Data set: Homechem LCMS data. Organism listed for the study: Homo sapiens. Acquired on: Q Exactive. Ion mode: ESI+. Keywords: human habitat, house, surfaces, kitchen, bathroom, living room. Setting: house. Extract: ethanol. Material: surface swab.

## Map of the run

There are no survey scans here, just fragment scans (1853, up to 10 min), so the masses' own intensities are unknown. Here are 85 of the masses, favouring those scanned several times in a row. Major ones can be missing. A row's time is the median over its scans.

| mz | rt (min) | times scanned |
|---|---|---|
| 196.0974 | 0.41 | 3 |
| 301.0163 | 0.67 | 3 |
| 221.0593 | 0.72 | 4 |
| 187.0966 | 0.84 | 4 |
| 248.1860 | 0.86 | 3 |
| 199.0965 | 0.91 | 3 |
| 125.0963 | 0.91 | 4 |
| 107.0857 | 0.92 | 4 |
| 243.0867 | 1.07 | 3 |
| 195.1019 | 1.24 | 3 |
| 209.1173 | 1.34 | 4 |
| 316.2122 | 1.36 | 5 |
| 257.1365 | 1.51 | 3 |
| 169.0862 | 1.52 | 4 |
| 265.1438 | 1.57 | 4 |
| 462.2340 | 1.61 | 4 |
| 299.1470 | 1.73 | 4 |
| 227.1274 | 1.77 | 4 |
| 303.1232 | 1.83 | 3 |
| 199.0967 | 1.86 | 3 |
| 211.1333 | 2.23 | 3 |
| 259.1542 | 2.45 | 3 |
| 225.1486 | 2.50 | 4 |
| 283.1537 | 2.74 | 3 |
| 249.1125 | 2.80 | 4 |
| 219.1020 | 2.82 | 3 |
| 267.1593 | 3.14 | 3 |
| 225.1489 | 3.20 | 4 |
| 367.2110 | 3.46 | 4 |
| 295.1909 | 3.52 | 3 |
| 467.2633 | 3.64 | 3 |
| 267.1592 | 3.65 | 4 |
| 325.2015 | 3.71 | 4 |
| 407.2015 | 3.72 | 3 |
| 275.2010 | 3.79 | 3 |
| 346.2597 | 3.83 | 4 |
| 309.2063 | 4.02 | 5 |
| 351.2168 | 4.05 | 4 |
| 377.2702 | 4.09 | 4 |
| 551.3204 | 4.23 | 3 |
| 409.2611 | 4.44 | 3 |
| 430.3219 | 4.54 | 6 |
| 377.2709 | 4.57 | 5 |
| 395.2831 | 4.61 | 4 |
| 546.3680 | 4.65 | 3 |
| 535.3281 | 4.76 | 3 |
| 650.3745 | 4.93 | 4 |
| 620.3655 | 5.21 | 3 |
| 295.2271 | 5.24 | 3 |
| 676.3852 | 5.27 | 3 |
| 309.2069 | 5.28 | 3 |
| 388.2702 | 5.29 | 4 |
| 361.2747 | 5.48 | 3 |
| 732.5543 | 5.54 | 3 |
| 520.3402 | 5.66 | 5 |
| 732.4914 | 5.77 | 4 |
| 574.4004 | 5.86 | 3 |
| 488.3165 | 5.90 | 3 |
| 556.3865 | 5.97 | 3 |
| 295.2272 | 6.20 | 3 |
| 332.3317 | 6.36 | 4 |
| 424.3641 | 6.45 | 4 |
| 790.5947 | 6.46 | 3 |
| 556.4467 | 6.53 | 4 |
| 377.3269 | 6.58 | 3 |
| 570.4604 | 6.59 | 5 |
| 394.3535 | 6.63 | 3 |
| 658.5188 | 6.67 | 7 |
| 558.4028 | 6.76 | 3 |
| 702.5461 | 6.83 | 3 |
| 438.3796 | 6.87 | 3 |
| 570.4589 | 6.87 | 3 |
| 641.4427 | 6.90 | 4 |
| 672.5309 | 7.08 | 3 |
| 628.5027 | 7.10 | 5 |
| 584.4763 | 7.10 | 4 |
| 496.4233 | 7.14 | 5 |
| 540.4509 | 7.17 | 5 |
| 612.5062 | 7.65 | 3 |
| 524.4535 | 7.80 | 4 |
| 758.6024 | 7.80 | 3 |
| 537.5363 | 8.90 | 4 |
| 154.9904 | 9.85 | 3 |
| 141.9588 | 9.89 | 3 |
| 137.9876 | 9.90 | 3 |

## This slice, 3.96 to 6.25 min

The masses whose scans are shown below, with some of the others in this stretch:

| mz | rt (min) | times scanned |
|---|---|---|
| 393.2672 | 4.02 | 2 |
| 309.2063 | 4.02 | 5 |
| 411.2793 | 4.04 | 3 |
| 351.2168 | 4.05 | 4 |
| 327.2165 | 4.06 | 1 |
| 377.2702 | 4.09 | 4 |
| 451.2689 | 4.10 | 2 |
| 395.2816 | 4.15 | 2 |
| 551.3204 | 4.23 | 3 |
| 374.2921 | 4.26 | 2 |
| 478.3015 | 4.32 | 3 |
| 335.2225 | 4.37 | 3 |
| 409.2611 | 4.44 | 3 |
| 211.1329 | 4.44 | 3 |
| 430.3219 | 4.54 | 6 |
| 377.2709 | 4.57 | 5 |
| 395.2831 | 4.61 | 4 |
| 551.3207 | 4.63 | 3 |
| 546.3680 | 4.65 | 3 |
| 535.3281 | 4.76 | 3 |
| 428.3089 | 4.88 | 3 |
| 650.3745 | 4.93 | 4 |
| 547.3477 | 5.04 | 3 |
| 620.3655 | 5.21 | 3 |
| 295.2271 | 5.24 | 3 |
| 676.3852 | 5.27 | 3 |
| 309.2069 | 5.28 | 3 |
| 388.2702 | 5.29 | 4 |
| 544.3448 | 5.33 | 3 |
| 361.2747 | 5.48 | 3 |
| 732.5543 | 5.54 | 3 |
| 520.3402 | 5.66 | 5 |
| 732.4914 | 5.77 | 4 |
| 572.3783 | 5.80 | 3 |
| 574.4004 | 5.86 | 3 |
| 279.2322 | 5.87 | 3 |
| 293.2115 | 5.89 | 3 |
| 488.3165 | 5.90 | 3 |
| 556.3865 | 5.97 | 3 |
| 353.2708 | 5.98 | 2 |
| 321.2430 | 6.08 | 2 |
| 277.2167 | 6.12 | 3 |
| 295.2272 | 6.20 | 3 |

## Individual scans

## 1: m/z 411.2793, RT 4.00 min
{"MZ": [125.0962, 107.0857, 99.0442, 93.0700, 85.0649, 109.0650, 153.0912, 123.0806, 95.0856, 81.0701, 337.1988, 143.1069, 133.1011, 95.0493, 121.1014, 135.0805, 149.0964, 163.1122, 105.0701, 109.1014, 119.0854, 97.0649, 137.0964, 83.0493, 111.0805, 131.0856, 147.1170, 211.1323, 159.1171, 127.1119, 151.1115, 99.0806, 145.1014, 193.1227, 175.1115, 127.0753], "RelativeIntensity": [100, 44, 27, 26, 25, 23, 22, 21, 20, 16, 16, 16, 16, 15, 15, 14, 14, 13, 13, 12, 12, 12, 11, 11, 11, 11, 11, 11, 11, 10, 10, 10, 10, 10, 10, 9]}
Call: Fragments with one fitting formula: 163.1122 C11H15O+, 159.1171 C12H15+, 149.0964 C10H13O+, 147.1170 C11H15+, 145.1014 C11H13+, 143.1069 C8H15O2+, 137.0964 C9H13O+, 131.0856 C10H11+, 127.1119 C8H15O+, 127.0753 C7H11O2+, 119.0854 C9H11+, 111.0805 C7H11O+, 109.1014 C8H13+, 109.0650 C7H9O+, 107.0857 C8H11+, 105.0701 C8H9+, 99.0806 C6H11O+, 99.0442 C5H7O2+, 97.0649 C6H9O+, 95.0856 C7H11+, 95.0493 C6H7O+, 93.0700 C7H9+, 85.0649 C5H9O+, 83.0493 C5H7O+, 81.0701 C6H9+.

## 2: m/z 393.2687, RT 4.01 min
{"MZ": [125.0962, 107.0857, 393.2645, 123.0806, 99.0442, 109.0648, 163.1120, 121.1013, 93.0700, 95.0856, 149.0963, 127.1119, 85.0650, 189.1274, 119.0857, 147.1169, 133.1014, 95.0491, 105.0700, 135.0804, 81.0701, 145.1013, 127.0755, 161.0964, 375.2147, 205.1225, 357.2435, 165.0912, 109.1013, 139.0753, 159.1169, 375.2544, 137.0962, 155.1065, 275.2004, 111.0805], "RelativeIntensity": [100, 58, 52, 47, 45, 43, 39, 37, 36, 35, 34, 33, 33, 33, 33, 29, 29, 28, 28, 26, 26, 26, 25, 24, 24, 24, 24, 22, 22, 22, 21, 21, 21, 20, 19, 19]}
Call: Candidate ion formulas, none certain: C20H41O5S+, score 0.60. Top candidate: [M+H]+ of C20H40O5S. Assuming C20H41O5S+: fragments: 275.2004 C18H27O2+, 205.1225 C13H17O2+, 189.1274 C13H17O+, 165.0912 C10H13O2+, 163.1120 C11H15O+, 161.0964 C11H13O+, 159.1169 C12H15+, 155.1065 C9H15O2+, 149.0963 C10H13O+, 147.1169 C11H15+, 145.1013 C11H13+, 139.0753 C8H11O2+, 137.0962 C9H13O+, 127.1119 C8H15O+, 127.0755 C7H11O2+, 119.0857 C9H11+, 111.0805 C7H11O+, 109.1013 C8H13+, 109.0648 C7H9O+, 107.0857 C8H11+, 105.0700 C8H9+, 99.0442 C5H7O2+, 95.0856 C7H11+, 95.0491 C6H7O+, 93.0700 C7H9+, 85.0650 C5H9O+, 81.0701 C6H9+.

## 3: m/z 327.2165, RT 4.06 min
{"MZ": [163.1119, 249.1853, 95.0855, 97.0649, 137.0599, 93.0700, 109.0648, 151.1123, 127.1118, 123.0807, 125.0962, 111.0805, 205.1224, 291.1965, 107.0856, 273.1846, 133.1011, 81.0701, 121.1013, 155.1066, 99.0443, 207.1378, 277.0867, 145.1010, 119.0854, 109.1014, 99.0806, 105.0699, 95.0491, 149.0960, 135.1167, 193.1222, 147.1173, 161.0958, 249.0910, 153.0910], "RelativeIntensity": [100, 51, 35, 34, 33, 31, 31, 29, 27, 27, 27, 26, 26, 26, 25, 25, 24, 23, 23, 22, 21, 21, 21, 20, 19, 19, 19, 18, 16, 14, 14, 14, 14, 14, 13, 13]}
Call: Ion C18H31O5+, likely [M+H]+ of C18H30O5; structure open. Estimated probability 0.83.
Annotated peaks:
m/z 81.0701 C6H9+
m/z 93.0700 C7H9+
m/z 95.0491 C6H7O+
m/z 95.0855 C7H11+
m/z 97.0649 C6H9O+
m/z 99.0443 C5H7O2+
m/z 99.0806 C6H11O+
m/z 105.0699 C8H9+
m/z 107.0856 C8H11+
m/z 109.0648 C7H9O+
m/z 109.1014 C8H13+
m/z 111.0805 C7H11O+
m/z 119.0854 C9H11+
m/z 127.1118 C8H15O+
m/z 135.1167 C10H15+ (C8H16O5 lost)
m/z 137.0599 C8H9O2+ (C10H22O3 lost)
m/z 145.1010 C11H13+
m/z 147.1173 C11H15+ (C7H16O5 lost)
m/z 149.0960 C10H13O+ (C8H18O4 lost)
m/z 151.1123 C10H15O+ (C8H16O4 lost)
m/z 153.0910 C9H13O2+ (C9H18O3 lost)
m/z 155.1066 C9H15O2+ (C9H16O3 lost)
m/z 161.0958 C11H13O+
m/z 163.1119 C11H15O+ (C7H16O4 lost)
m/z 193.1222 C12H17O2+ (C6H14O3 lost)
m/z 207.1378 C13H19O2+ (C5H12O3 lost)
m/z 249.1853 C16H25O2+ (C2H6O3 lost)
m/z 273.1846 C18H25O2+ (3 H2O lost)
m/z 291.1965 C18H27O3+ (2 H2O lost)

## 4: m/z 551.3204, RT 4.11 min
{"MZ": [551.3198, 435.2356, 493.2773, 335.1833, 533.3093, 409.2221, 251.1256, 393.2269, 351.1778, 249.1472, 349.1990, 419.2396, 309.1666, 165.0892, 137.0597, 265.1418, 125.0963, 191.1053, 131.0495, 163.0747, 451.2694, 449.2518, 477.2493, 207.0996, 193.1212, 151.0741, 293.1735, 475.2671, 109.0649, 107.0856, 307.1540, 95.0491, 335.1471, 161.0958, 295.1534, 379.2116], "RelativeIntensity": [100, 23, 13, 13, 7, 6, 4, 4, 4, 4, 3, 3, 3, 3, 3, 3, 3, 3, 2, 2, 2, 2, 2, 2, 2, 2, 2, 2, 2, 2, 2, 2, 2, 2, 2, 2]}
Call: Best ion formula, uncertain: C28H48NaO9+. Estimated probability 0.57.
Annotated peaks:
m/z 95.0491 C6H7O+
m/z 107.0856 C8H11+
m/z 109.0649 C7H9O+
m/z 131.0495 C9H7O+
m/z 137.0597 C8H9O2+
m/z 151.0741 C7H12NaO2+
m/z 161.0958 C11H13O+
m/z 163.0747 C10H11O2+
m/z 165.0892 C8H14NaO2+
m/z 191.1053 C10H16NaO2+
m/z 207.0996 C10H16NaO3+
m/z 249.1472 C13H22NaO3+
m/z 251.1256 C12H20NaO4+
m/z 265.1418 C13H22NaO4+
m/z 293.1735 C15H26NaO4+
m/z 295.1534 C16H23O5+
m/z 307.1540 C17H23O5+
m/z 309.1666 C15H26NaO5+
m/z 335.1471 C16H24NaO6+
m/z 335.1833 C17H28NaO5+
m/z 349.1990 C18H30NaO5+
m/z 351.1778 C17H28NaO6+
m/z 379.2116 C21H31O6+
m/z 409.2221 C22H33O7+
m/z 419.2396 C22H36NaO6+ (C6H12O3 lost)
m/z 435.2356 C22H36NaO7+ (C6H12O2 lost)
m/z 449.2518 C23H38NaO7+ (C5H10O2 lost)
m/z 451.2694 C25H39O7+
m/z 475.2671 C25H40NaO7+ (C3H8O2 lost)
m/z 493.2773 C25H42NaO8+ (C3H6O lost)
m/z 533.3093 C28H46NaO8+ (H2O lost)
m/z 551.3198 precursor

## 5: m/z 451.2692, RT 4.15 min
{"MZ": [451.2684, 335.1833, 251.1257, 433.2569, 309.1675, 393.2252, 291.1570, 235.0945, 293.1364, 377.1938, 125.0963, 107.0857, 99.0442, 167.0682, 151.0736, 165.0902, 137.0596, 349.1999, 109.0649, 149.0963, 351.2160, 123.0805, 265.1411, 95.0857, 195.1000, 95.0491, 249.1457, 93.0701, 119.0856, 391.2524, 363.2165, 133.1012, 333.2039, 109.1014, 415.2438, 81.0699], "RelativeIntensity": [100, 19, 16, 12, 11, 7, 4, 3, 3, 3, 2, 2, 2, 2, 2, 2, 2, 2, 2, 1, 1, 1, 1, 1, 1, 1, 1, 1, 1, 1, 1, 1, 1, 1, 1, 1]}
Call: Candidate ion formulas, none certain: C23H40NaO7+, score 0.32. Fragments with one fitting formula: 149.0963 C10H13O+, 119.0856 C9H11+, 109.1014 C8H13+, 109.0649 C7H9O+, 107.0857 C8H11+, 99.0442 C5H7O2+, 95.0857 C7H11+, 95.0491 C6H7O+, 93.0701 C7H9+, 81.0699 C6H9+.

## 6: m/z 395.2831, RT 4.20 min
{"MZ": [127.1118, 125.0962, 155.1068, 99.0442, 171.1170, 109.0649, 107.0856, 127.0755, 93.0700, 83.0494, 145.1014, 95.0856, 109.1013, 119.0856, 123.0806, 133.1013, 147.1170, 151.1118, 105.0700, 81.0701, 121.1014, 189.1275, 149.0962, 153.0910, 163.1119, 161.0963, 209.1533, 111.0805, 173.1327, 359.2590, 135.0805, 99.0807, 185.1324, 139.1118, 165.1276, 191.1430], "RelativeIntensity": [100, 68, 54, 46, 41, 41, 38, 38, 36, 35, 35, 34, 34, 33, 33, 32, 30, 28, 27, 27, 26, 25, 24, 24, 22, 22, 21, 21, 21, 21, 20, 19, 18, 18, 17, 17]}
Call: Candidate ion formulas, none certain: C20H43O5S+, score 0.33. Fragments with one fitting formula: 173.1327 C13H17+, 171.1170 C13H15+, 165.1276 C11H17O+, 163.1119 C11H15O+, 155.1068 C9H15O2+, 151.1118 C10H15O+, 149.0962 C10H13O+, 147.1170 C11H15+, 145.1014 C11H13+, 139.1118 C9H15O+, 127.1118 C8H15O+, 127.0755 C7H11O2+, 119.0856 C9H11+, 111.0805 C7H11O+, 109.1013 C8H13+, 109.0649 C7H9O+, 107.0856 C8H11+, 105.0700 C8H9+, 99.0807 C6H11O+, 99.0442 C5H7O2+, 95.0856 C7H11+, 93.0700 C7H9+, 83.0494 C5H7O+, 81.0701 C6H9+.

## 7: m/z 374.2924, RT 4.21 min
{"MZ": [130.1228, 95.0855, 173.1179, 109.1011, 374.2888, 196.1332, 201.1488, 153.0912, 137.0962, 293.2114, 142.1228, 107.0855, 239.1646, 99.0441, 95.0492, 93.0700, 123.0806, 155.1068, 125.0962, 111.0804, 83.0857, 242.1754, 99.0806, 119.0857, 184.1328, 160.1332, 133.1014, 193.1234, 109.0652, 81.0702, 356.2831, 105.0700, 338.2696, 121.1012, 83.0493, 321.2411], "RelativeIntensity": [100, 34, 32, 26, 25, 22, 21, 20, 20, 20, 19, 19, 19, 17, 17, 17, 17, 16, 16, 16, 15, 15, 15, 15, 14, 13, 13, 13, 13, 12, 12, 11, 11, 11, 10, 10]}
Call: Best ion formula, uncertain: C20H40NO5+. A better scan would help confirm this. Estimated probability 0.60.
Annotated peaks:
m/z 81.0702 C6H9+
m/z 83.0493 C5H7O+
m/z 83.0857 C6H11+
m/z 93.0700 C7H9+
m/z 95.0492 C6H7O+
m/z 95.0855 C7H11+
m/z 99.0441 C5H7O2+
m/z 99.0806 C6H11O+
m/z 105.0700 C8H9+
m/z 107.0855 C8H11+
m/z 109.0652 C7H9O+
m/z 109.1011 C8H13+
m/z 111.0804 C7H11O+
m/z 119.0857 C9H11+
m/z 130.1228 C7H16NO+
m/z 137.0962 C9H13O+
m/z 142.1228 C8H16NO+
m/z 153.0912 C9H13O2+
m/z 155.1068 C9H15O2+
m/z 160.1332 C8H18NO2+
m/z 173.1179 C9H17O3+
m/z 184.1328 C10H18NO2+ (C10H22O3 lost)
m/z 193.1234 C12H17O2+
m/z 196.1332 C11H18NO2+
m/z 201.1488 C11H21O3+ (C9H19NO2 lost)
m/z 242.1754 C13H24NO3+ (C7H16O2 lost)
m/z 293.2114 C18H29O3+
m/z 338.2696 C20H36NO3+ (2 H2O lost)
m/z 374.2888 precursor

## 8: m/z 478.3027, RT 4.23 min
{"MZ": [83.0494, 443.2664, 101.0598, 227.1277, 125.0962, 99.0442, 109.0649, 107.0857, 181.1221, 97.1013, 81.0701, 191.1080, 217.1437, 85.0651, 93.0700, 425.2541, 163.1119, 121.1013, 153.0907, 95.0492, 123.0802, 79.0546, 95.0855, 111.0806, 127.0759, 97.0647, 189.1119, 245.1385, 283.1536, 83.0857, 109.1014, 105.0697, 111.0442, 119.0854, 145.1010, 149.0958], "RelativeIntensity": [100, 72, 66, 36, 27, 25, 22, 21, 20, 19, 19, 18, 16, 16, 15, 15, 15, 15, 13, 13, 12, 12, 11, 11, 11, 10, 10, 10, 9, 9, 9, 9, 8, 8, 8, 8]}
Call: Best ion formula, uncertain: C23H44NO9+. Estimated probability 0.85.
Annotated peaks:
m/z 79.0546 C6H7+
m/z 81.0701 C6H9+
m/z 83.0494 C5H7O+
m/z 83.0857 C6H11+
m/z 85.0651 C5H9O+
m/z 93.0700 C7H9+
m/z 95.0492 C6H7O+
m/z 95.0855 C7H11+
m/z 97.0647 C6H9O+
m/z 97.1013 C7H13+
m/z 99.0442 C5H7O2+
m/z 101.0598 C5H9O2+
m/z 105.0697 C8H9+
m/z 107.0857 C8H11+
m/z 109.0649 C7H9O+
m/z 109.1014 C8H13+
m/z 111.0442 C6H7O2+
m/z 111.0806 C7H11O+
m/z 119.0854 C9H11+
m/z 127.0759 C7H11O2+
m/z 145.1010 C11H13+
m/z 149.0958 C10H13O+
m/z 153.0907 C9H13O2+
m/z 163.1119 C11H15O+
m/z 181.1221 C11H17O2+
m/z 189.1119 C9H17O4+
m/z 217.1437 C11H21O4+
m/z 227.1277 C12H19O4+
m/z 245.1385 C12H21O5+
m/z 425.2541 C23H37O7+ (2 H2O + NH3 lost)
m/z 443.2664 C23H39O8+ (H2O + NH3 lost)

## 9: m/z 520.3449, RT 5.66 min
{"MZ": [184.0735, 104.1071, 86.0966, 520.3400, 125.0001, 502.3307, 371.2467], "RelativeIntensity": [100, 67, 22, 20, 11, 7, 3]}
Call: Candidate ion formulas, none certain: C33H46NO4+, score 0.53. Assuming C33H46NO4+: assigned product ions: 502.3307 C33H44NO3+, 104.1071 C5H14NO+, 86.0966 C5H12N+.

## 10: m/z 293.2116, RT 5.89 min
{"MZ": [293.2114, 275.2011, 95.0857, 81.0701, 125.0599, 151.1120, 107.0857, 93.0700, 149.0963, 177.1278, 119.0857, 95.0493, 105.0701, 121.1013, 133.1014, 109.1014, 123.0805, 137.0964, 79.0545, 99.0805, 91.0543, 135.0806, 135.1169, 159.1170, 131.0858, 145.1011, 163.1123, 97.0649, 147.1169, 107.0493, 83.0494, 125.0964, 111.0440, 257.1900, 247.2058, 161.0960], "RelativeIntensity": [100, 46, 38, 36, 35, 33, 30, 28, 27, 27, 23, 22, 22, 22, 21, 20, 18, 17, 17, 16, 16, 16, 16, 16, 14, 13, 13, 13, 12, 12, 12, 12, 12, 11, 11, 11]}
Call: The ion is C18H29O3+. Estimated probability 1.00. Likely class: Fatty Acyls.
Annotated peaks:
m/z 79.0545 C6H7+
m/z 81.0701 C6H9+
m/z 83.0494 C5H7O+
m/z 91.0543 C7H7+
m/z 93.0700 C7H9+
m/z 95.0493 C6H7O+ (C12H22O2 lost)
m/z 95.0857 C7H11+ (C11H18O3 lost)
m/z 97.0649 C6H9O+ (C12H20O2 lost)
m/z 99.0805 C6H11O+ (C12H18O2 lost)
m/z 105.0701 C8H9+ (C10H20O3 lost)
m/z 107.0493 C7H7O+ (C11H22O2 lost)
m/z 107.0857 C8H11+ (C10H18O3 lost)
m/z 109.1014 C8H13+ (C10H16O3 lost)
m/z 111.0440 C6H7O2+ (C12H22O lost)
m/z 119.0857 C9H11+ (C9H18O3 lost)
m/z 125.0599 C7H9O2+ (C11H20O lost)
m/z 131.0858 C10H11+ (C8H18O3 lost)
m/z 135.1169 C10H15+ (C8H14O3 lost)
m/z 137.0964 C9H13O+ (C9H16O2 lost)
m/z 145.1011 C11H13+ (C7H16O3 lost)
m/z 147.1169 C11H15+ (C7H14O3 lost)
m/z 149.0963 C10H13O+ (C8H16O2 lost)
m/z 151.1120 C10H15O+ (C8H14O2 lost)
m/z 159.1170 C12H15+ (C6H14O3 lost)
m/z 161.0960 C11H13O+ (C7H16O2 lost)
m/z 163.1123 C11H15O+ (C7H14O2 lost)
m/z 177.1278 C12H17O+ (C6H12O2 lost)
m/z 247.2058 C17H27O+ (CH2O2 lost)
m/z 257.1900 C18H25O+ (2 H2O lost)
m/z 275.2011 C18H27O2+ (H2O lost)
m/z 293.2114 precursor

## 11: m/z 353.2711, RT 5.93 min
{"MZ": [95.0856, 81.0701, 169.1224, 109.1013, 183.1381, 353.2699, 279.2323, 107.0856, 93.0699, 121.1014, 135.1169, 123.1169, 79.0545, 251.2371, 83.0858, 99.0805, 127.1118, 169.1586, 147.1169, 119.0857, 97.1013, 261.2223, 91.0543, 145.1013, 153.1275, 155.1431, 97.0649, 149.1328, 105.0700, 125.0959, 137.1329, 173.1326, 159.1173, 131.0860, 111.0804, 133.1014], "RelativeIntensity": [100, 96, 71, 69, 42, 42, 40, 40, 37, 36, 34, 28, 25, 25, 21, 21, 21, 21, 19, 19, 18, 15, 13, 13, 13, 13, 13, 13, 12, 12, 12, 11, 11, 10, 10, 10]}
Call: The ion is C21H37O4+. Estimated probability 1.00.
Annotated peaks:
m/z 79.0545 C6H7+
m/z 81.0701 C6H9+
m/z 83.0858 C6H11+
m/z 91.0543 C7H7+
m/z 93.0699 C7H9+
m/z 95.0856 C7H11+
m/z 97.0649 C6H9O+
m/z 97.1013 C7H13+
m/z 99.0805 C6H11O+
m/z 105.0700 C8H9+
m/z 107.0856 C8H11+
m/z 109.1013 C8H13+
m/z 111.0804 C7H11O+
m/z 119.0857 C9H11+
m/z 123.1169 C9H15+
m/z 127.1118 C8H15O+
m/z 131.0860 C10H11+
m/z 135.1169 C10H15+
m/z 137.1329 C10H17+
m/z 145.1013 C11H13+
m/z 147.1169 C11H15+
m/z 149.1328 C11H17+
m/z 153.1275 C10H17O+
m/z 155.1431 C10H19O+ (C11H18O3 lost)
m/z 159.1173 C12H15+
m/z 169.1224 C10H17O2+ (C11H20O2 lost)
m/z 169.1586 C11H21O+ (C10H16O3 lost)
m/z 173.1326 C13H17+
m/z 183.1381 C11H19O2+ (C10H18O2 lost)
m/z 251.2371 C17H31O+ (C4H6O3 lost)
m/z 261.2223 C18H29O+ (C3H8O3 lost)
m/z 279.2323 C18H31O2+ (C3H6O2 lost)
m/z 353.2699 precursor

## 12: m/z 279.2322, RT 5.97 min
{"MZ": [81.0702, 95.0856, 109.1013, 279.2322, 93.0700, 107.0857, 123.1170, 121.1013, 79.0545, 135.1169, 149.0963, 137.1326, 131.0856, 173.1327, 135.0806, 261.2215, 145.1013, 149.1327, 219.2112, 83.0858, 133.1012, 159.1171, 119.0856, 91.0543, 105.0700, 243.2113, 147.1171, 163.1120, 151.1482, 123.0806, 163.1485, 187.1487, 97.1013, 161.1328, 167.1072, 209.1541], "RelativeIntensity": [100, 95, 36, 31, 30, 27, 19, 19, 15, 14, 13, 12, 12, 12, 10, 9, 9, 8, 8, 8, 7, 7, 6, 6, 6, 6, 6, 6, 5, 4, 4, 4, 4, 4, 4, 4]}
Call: The ion is C18H31O2+. Estimated probability 1.00.
Annotated peaks:
m/z 79.0545 C6H7+
m/z 81.0702 C6H9+ (C12H22O2 lost)
m/z 83.0858 C6H11+ (C12H20O2 lost)
m/z 91.0543 C7H7+ (C11H24O2 lost)
m/z 93.0700 C7H9+ (C11H22O2 lost)
m/z 95.0856 C7H11+ (C11H20O2 lost)
m/z 97.1013 C7H13+ (C11H18O2 lost)
m/z 105.0700 C8H9+ (C10H22O2 lost)
m/z 107.0857 C8H11+ (C10H20O2 lost)
m/z 109.1013 C8H13+ (C10H18O2 lost)
m/z 119.0856 C9H11+ (C9H20O2 lost)
m/z 123.1170 C9H15+ (C9H16O2 lost)
m/z 131.0856 C10H11+
m/z 135.1169 C10H15+ (C8H16O2 lost)
m/z 137.1326 C10H17+ (C8H14O2 lost)
m/z 145.1013 C11H13+
m/z 147.1171 C11H15+ (C7H16O2 lost)
m/z 149.0963 C10H13O+ (C8H18O lost)
m/z 149.1327 C11H17+ (C7H14O2 lost)
m/z 151.1482 C11H19+ (C7H12O2 lost)
m/z 163.1120 C11H15O+ (C7H16O lost)
m/z 163.1485 C12H19+ (C6H12O2 lost)
m/z 219.2112 C16H27+ (C2H4O2 lost)
m/z 243.2113 C18H27+ (2 H2O lost)
m/z 261.2215 C18H29O+ (H2O lost)
m/z 279.2322 precursor

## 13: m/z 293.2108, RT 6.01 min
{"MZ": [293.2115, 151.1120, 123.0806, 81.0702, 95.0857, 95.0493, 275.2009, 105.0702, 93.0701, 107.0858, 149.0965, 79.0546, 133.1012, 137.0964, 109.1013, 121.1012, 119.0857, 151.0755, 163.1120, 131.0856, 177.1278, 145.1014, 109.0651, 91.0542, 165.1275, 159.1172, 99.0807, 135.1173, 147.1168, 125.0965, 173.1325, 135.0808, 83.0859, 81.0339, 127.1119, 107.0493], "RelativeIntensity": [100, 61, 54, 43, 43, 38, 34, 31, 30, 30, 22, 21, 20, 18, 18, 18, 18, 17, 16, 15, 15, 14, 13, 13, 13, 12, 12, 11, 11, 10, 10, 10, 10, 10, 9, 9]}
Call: The ion is C18H29O3+. Estimated probability 1.00.
Annotated peaks:
m/z 79.0546 C6H7+
m/z 81.0339 C5H5O+
m/z 81.0702 C6H9+
m/z 83.0859 C6H11+
m/z 91.0542 C7H7+
m/z 93.0701 C7H9+
m/z 95.0493 C6H7O+ (C12H22O2 lost)
m/z 95.0857 C7H11+ (C11H18O3 lost)
m/z 99.0807 C6H11O+ (C12H18O2 lost)
m/z 105.0702 C8H9+ (C10H20O3 lost)
m/z 107.0493 C7H7O+ (C11H22O2 lost)
m/z 107.0858 C8H11+ (C10H18O3 lost)
m/z 109.0651 C7H9O+ (C11H20O2 lost)
m/z 109.1013 C8H13+ (C10H16O3 lost)
m/z 119.0857 C9H11+ (C9H18O3 lost)
m/z 127.1119 C8H15O+ (C10H14O2 lost)
m/z 131.0856 C10H11+ (C8H18O3 lost)
m/z 135.1173 C10H15+ (C8H14O3 lost)
m/z 137.0964 C9H13O+ (C9H16O2 lost)
m/z 145.1014 C11H13+ (C7H16O3 lost)
m/z 147.1168 C11H15+ (C7H14O3 lost)
m/z 149.0965 C10H13O+ (C8H16O2 lost)
m/z 151.0755 C9H11O2+ (C9H18O lost)
m/z 151.1120 C10H15O+ (C8H14O2 lost)
m/z 159.1172 C12H15+ (C6H14O3 lost)
m/z 163.1120 C11H15O+ (C7H14O2 lost)
m/z 165.1275 C11H17O+ (C7H12O2 lost)
m/z 173.1325 C13H17+ (C5H12O3 lost)
m/z 177.1278 C12H17O+ (C6H12O2 lost)
m/z 275.2009 C18H27O2+ (H2O lost)
m/z 293.2115 precursor

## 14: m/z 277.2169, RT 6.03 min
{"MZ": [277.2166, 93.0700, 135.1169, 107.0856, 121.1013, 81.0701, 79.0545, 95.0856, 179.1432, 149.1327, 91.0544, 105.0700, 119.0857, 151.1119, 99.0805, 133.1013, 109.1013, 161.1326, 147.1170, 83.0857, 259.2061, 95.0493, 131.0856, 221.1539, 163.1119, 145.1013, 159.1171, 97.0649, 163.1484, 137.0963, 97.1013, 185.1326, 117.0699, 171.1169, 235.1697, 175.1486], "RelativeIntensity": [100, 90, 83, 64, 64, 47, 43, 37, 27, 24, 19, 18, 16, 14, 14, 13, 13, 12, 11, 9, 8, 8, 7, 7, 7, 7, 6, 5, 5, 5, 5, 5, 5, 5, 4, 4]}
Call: The ion is C18H29O2+. Possibly formed in the source. Estimated probability 1.00.
Annotated peaks:
m/z 79.0545 C6H7+ (C12H22O2 lost)
m/z 81.0701 C6H9+ (C12H20O2 lost)
m/z 83.0857 C6H11+ (C12H18O2 lost)
m/z 91.0544 C7H7+ (C11H22O2 lost)
m/z 93.0700 C7H9+ (C11H20O2 lost)
m/z 95.0493 C6H7O+ (C12H22O lost)
m/z 95.0856 C7H11+ (C11H18O2 lost)
m/z 97.0649 C6H9O+ (C12H20O lost)
m/z 97.1013 C7H13+ (C11H16O2 lost)
m/z 99.0805 C6H11O+ (C12H18O lost)
m/z 105.0700 C8H9+ (C10H20O2 lost)
m/z 107.0856 C8H11+ (C10H18O2 lost)
m/z 109.1013 C8H13+ (C10H16O2 lost)
m/z 117.0699 C9H9+ (C9H20O2 lost)
m/z 119.0857 C9H11+ (C9H18O2 lost)
m/z 131.0856 C10H11+ (C8H18O2 lost)
m/z 135.1169 C10H15+ (C8H14O2 lost)
m/z 137.0963 C9H13O+ (C9H16O lost)
m/z 145.1013 C11H13+ (C7H16O2 lost)
m/z 147.1170 C11H15+ (C7H14O2 lost)
m/z 149.1327 C11H17+ (C7H12O2 lost)
m/z 151.1119 C10H15O+ (C8H14O lost)
m/z 159.1171 C12H15+ (C6H14O2 lost)
m/z 161.1326 C12H17+ (C6H12O2 lost)
m/z 163.1119 C11H15O+ (C7H14O lost)
m/z 163.1484 C12H19+ (C6H10O2 lost)
m/z 175.1486 C13H19+ (C5H10O2 lost)
m/z 179.1432 C12H19O+ (C6H10O lost)
m/z 221.1539 C14H21O2+ (C4H8 lost)
m/z 235.1697 C15H23O2+ (C3H6 lost)
m/z 259.2061 C18H27O+ (H2O lost)
m/z 277.2166 precursor

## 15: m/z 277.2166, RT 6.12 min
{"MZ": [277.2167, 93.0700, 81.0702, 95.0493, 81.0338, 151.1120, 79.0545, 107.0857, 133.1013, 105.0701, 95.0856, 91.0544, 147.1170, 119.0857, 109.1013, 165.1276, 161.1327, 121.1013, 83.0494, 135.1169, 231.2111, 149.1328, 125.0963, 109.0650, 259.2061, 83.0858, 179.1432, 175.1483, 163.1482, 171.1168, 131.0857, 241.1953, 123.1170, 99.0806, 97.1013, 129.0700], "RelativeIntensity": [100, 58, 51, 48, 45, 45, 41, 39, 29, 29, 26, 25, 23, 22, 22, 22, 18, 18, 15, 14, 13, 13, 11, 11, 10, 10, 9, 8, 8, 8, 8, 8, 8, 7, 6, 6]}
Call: The ion is C18H29O2+. Possibly formed in the source. Estimated probability 1.00.
Annotated peaks:
m/z 79.0545 C6H7+ (C12H22O2 lost)
m/z 81.0338 C5H5O+ (C13H24O lost)
m/z 81.0702 C6H9+ (C12H20O2 lost)
m/z 83.0494 C5H7O+ (C13H22O lost)
m/z 83.0858 C6H11+ (C12H18O2 lost)
m/z 91.0544 C7H7+ (C11H22O2 lost)
m/z 93.0700 C7H9+ (C11H20O2 lost)
m/z 95.0493 C6H7O+ (C12H22O lost)
m/z 95.0856 C7H11+ (C11H18O2 lost)
m/z 97.1013 C7H13+ (C11H16O2 lost)
m/z 99.0806 C6H11O+ (C12H18O lost)
m/z 105.0701 C8H9+ (C10H20O2 lost)
m/z 107.0857 C8H11+ (C10H18O2 lost)
m/z 109.0650 C7H9O+ (C11H20O lost)
m/z 109.1013 C8H13+ (C10H16O2 lost)
m/z 119.0857 C9H11+ (C9H18O2 lost)
m/z 123.1170 C9H15+ (C9H14O2 lost)
m/z 129.0700 C10H9+
m/z 131.0857 C10H11+ (C8H18O2 lost)
m/z 135.1169 C10H15+ (C8H14O2 lost)
m/z 147.1170 C11H15+ (C7H14O2 lost)
m/z 149.1328 C11H17+ (C7H12O2 lost)
m/z 151.1120 C10H15O+ (C8H14O lost)
m/z 161.1327 C12H17+ (C6H12O2 lost)
m/z 163.1482 C12H19+ (C6H10O2 lost)
m/z 165.1276 C11H17O+ (C7H12O lost)
m/z 175.1483 C13H19+ (C5H10O2 lost)
m/z 179.1432 C12H19O+ (C6H10O lost)
m/z 231.2111 C17H27+ (CH2O2 lost)
m/z 241.1953 C18H25+ (2 H2O lost)
m/z 259.2061 C18H27O+ (H2O lost)
m/z 277.2167 precursor

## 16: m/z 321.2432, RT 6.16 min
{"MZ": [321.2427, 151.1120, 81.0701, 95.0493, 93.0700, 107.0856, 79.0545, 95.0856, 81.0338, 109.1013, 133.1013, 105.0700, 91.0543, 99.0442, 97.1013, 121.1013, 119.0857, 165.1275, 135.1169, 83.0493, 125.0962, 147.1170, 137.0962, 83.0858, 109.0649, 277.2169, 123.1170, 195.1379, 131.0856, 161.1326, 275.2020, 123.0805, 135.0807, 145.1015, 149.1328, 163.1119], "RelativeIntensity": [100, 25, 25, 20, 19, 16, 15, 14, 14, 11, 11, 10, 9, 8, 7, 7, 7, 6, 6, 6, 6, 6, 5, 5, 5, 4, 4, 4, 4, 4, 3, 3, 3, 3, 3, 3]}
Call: The ion is C20H33O3+. Estimated probability 1.00.
Annotated peaks:
m/z 79.0545 C6H7+
m/z 81.0338 C5H5O+
m/z 81.0701 C6H9+
m/z 83.0493 C5H7O+
m/z 83.0858 C6H11+
m/z 91.0543 C7H7+
m/z 93.0700 C7H9+
m/z 95.0493 C6H7O+
m/z 95.0856 C7H11+
m/z 97.1013 C7H13+
m/z 99.0442 C5H7O2+
m/z 105.0700 C8H9+
m/z 107.0856 C8H11+
m/z 109.0649 C7H9O+
m/z 109.1013 C8H13+
m/z 119.0857 C9H11+
m/z 123.1170 C9H15+ (C11H18O3 lost)
m/z 131.0856 C10H11+ (C10H22O3 lost)
m/z 135.1169 C10H15+ (C10H18O3 lost)
m/z 137.0962 C9H13O+ (C11H20O2 lost)
m/z 145.1015 C11H13+ (C9H20O3 lost)
m/z 147.1170 C11H15+ (C9H18O3 lost)
m/z 149.1328 C11H17+ (C9H16O3 lost)
m/z 151.1120 C10H15O+ (C10H18O2 lost)
m/z 161.1326 C12H17+ (C8H16O3 lost)
m/z 163.1119 C11H15O+ (C9H18O2 lost)
m/z 165.1275 C11H17O+ (C9H16O2 lost)
m/z 195.1379 C12H19O2+ (C8H14O lost)
m/z 275.2020 C18H27O2+ (C2H6O lost)
m/z 277.2169 C18H29O2+ (C2H4O lost)
m/z 321.2427 precursor

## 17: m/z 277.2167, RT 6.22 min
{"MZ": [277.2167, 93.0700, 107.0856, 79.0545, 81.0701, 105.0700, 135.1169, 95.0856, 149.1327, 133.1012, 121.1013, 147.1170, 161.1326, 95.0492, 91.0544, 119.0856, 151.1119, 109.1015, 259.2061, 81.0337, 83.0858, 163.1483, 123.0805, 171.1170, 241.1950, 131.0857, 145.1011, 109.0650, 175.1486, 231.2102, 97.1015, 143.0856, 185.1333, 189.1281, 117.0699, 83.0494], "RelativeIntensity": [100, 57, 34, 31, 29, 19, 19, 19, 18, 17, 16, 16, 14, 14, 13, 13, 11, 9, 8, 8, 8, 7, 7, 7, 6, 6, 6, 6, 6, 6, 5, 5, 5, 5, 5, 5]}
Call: The ion is C18H29O2+. Estimated probability 1.00.
Annotated peaks:
m/z 79.0545 C6H7+ (C12H22O2 lost)
m/z 81.0337 C5H5O+ (C13H24O lost)
m/z 81.0701 C6H9+ (C12H20O2 lost)
m/z 83.0494 C5H7O+ (C13H22O lost)
m/z 83.0858 C6H11+ (C12H18O2 lost)
m/z 91.0544 C7H7+ (C11H22O2 lost)
m/z 93.0700 C7H9+ (C11H20O2 lost)
m/z 95.0492 C6H7O+ (C12H22O lost)
m/z 95.0856 C7H11+ (C11H18O2 lost)
m/z 97.1015 C7H13+ (C11H16O2 lost)
m/z 105.0700 C8H9+ (C10H20O2 lost)
m/z 107.0856 C8H11+ (C10H18O2 lost)
m/z 109.0650 C7H9O+ (C11H20O lost)
m/z 109.1015 C8H13+ (C10H16O2 lost)
m/z 117.0699 C9H9+ (C9H20O2 lost)
m/z 119.0856 C9H11+ (C9H18O2 lost)
m/z 131.0857 C10H11+ (C8H18O2 lost)
m/z 135.1169 C10H15+ (C8H14O2 lost)
m/z 143.0856 C11H11+
m/z 145.1011 C11H13+ (C7H16O2 lost)
m/z 147.1170 C11H15+ (C7H14O2 lost)
m/z 149.1327 C11H17+ (C7H12O2 lost)
m/z 151.1119 C10H15O+ (C8H14O lost)
m/z 161.1326 C12H17+ (C6H12O2 lost)
m/z 163.1483 C12H19+ (C6H10O2 lost)
m/z 175.1486 C13H19+ (C5H10O2 lost)
m/z 189.1281 C13H17O+ (C5H12O lost)
m/z 231.2102 C17H27+ (CH2O2 lost)
m/z 241.1950 C18H25+ (2 H2O lost)
m/z 259.2061 C18H27O+ (H2O lost)
m/z 277.2167 precursor

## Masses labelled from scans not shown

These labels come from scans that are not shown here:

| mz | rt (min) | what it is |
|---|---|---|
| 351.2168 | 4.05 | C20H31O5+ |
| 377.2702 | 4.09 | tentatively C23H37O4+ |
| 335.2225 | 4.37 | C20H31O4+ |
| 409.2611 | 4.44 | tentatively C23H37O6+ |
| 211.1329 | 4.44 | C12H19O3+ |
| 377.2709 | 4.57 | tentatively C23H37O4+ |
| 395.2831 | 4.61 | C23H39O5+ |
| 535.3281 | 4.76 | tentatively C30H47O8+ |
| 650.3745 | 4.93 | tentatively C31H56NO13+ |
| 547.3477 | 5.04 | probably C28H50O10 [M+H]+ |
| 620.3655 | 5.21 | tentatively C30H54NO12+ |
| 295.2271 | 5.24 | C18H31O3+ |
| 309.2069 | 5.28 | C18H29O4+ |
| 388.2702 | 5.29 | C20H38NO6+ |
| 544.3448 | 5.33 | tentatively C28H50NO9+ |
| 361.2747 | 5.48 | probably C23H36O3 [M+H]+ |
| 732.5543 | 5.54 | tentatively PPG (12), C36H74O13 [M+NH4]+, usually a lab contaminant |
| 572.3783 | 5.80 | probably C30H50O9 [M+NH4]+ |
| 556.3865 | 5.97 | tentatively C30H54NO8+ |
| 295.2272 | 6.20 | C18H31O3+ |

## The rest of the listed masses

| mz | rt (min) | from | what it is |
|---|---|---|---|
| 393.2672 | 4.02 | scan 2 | unassigned |
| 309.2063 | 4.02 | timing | probably [M+H-H2O]+ of the molecule that gives 327.2165 (C18H30O5) |
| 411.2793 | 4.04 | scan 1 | unassigned |
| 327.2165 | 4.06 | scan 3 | probably C18H30O5 [M+H]+ |
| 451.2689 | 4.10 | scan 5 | unassigned |
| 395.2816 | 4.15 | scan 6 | unassigned |
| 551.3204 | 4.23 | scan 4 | tentatively C28H48NaO9+ |
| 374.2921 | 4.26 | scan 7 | tentatively C20H40NO5+ |
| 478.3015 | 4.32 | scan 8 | tentatively C23H44NO9+ |
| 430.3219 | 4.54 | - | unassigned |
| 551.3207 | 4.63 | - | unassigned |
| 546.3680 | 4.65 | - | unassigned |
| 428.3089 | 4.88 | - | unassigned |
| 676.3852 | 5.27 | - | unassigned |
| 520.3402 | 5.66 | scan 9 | unassigned |
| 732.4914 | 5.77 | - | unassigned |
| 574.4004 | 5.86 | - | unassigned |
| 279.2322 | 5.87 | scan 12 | C18H31O2+ |
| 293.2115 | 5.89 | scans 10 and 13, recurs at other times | C18H29O3+ (perhaps background, or a peak's tail) |
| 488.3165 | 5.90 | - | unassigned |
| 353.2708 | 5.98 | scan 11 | C21H37O4+ |
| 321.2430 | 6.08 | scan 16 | C20H33O3+ |
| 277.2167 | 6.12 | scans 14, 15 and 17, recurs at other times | C18H29O2+ (perhaps background, or a peak's tail) |

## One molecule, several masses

- At 4.06 min, 2 masses probably come from one molecule, C18H30O5: 327.2165 [M+H]+ and 309.2063 [M+H-H2O]+.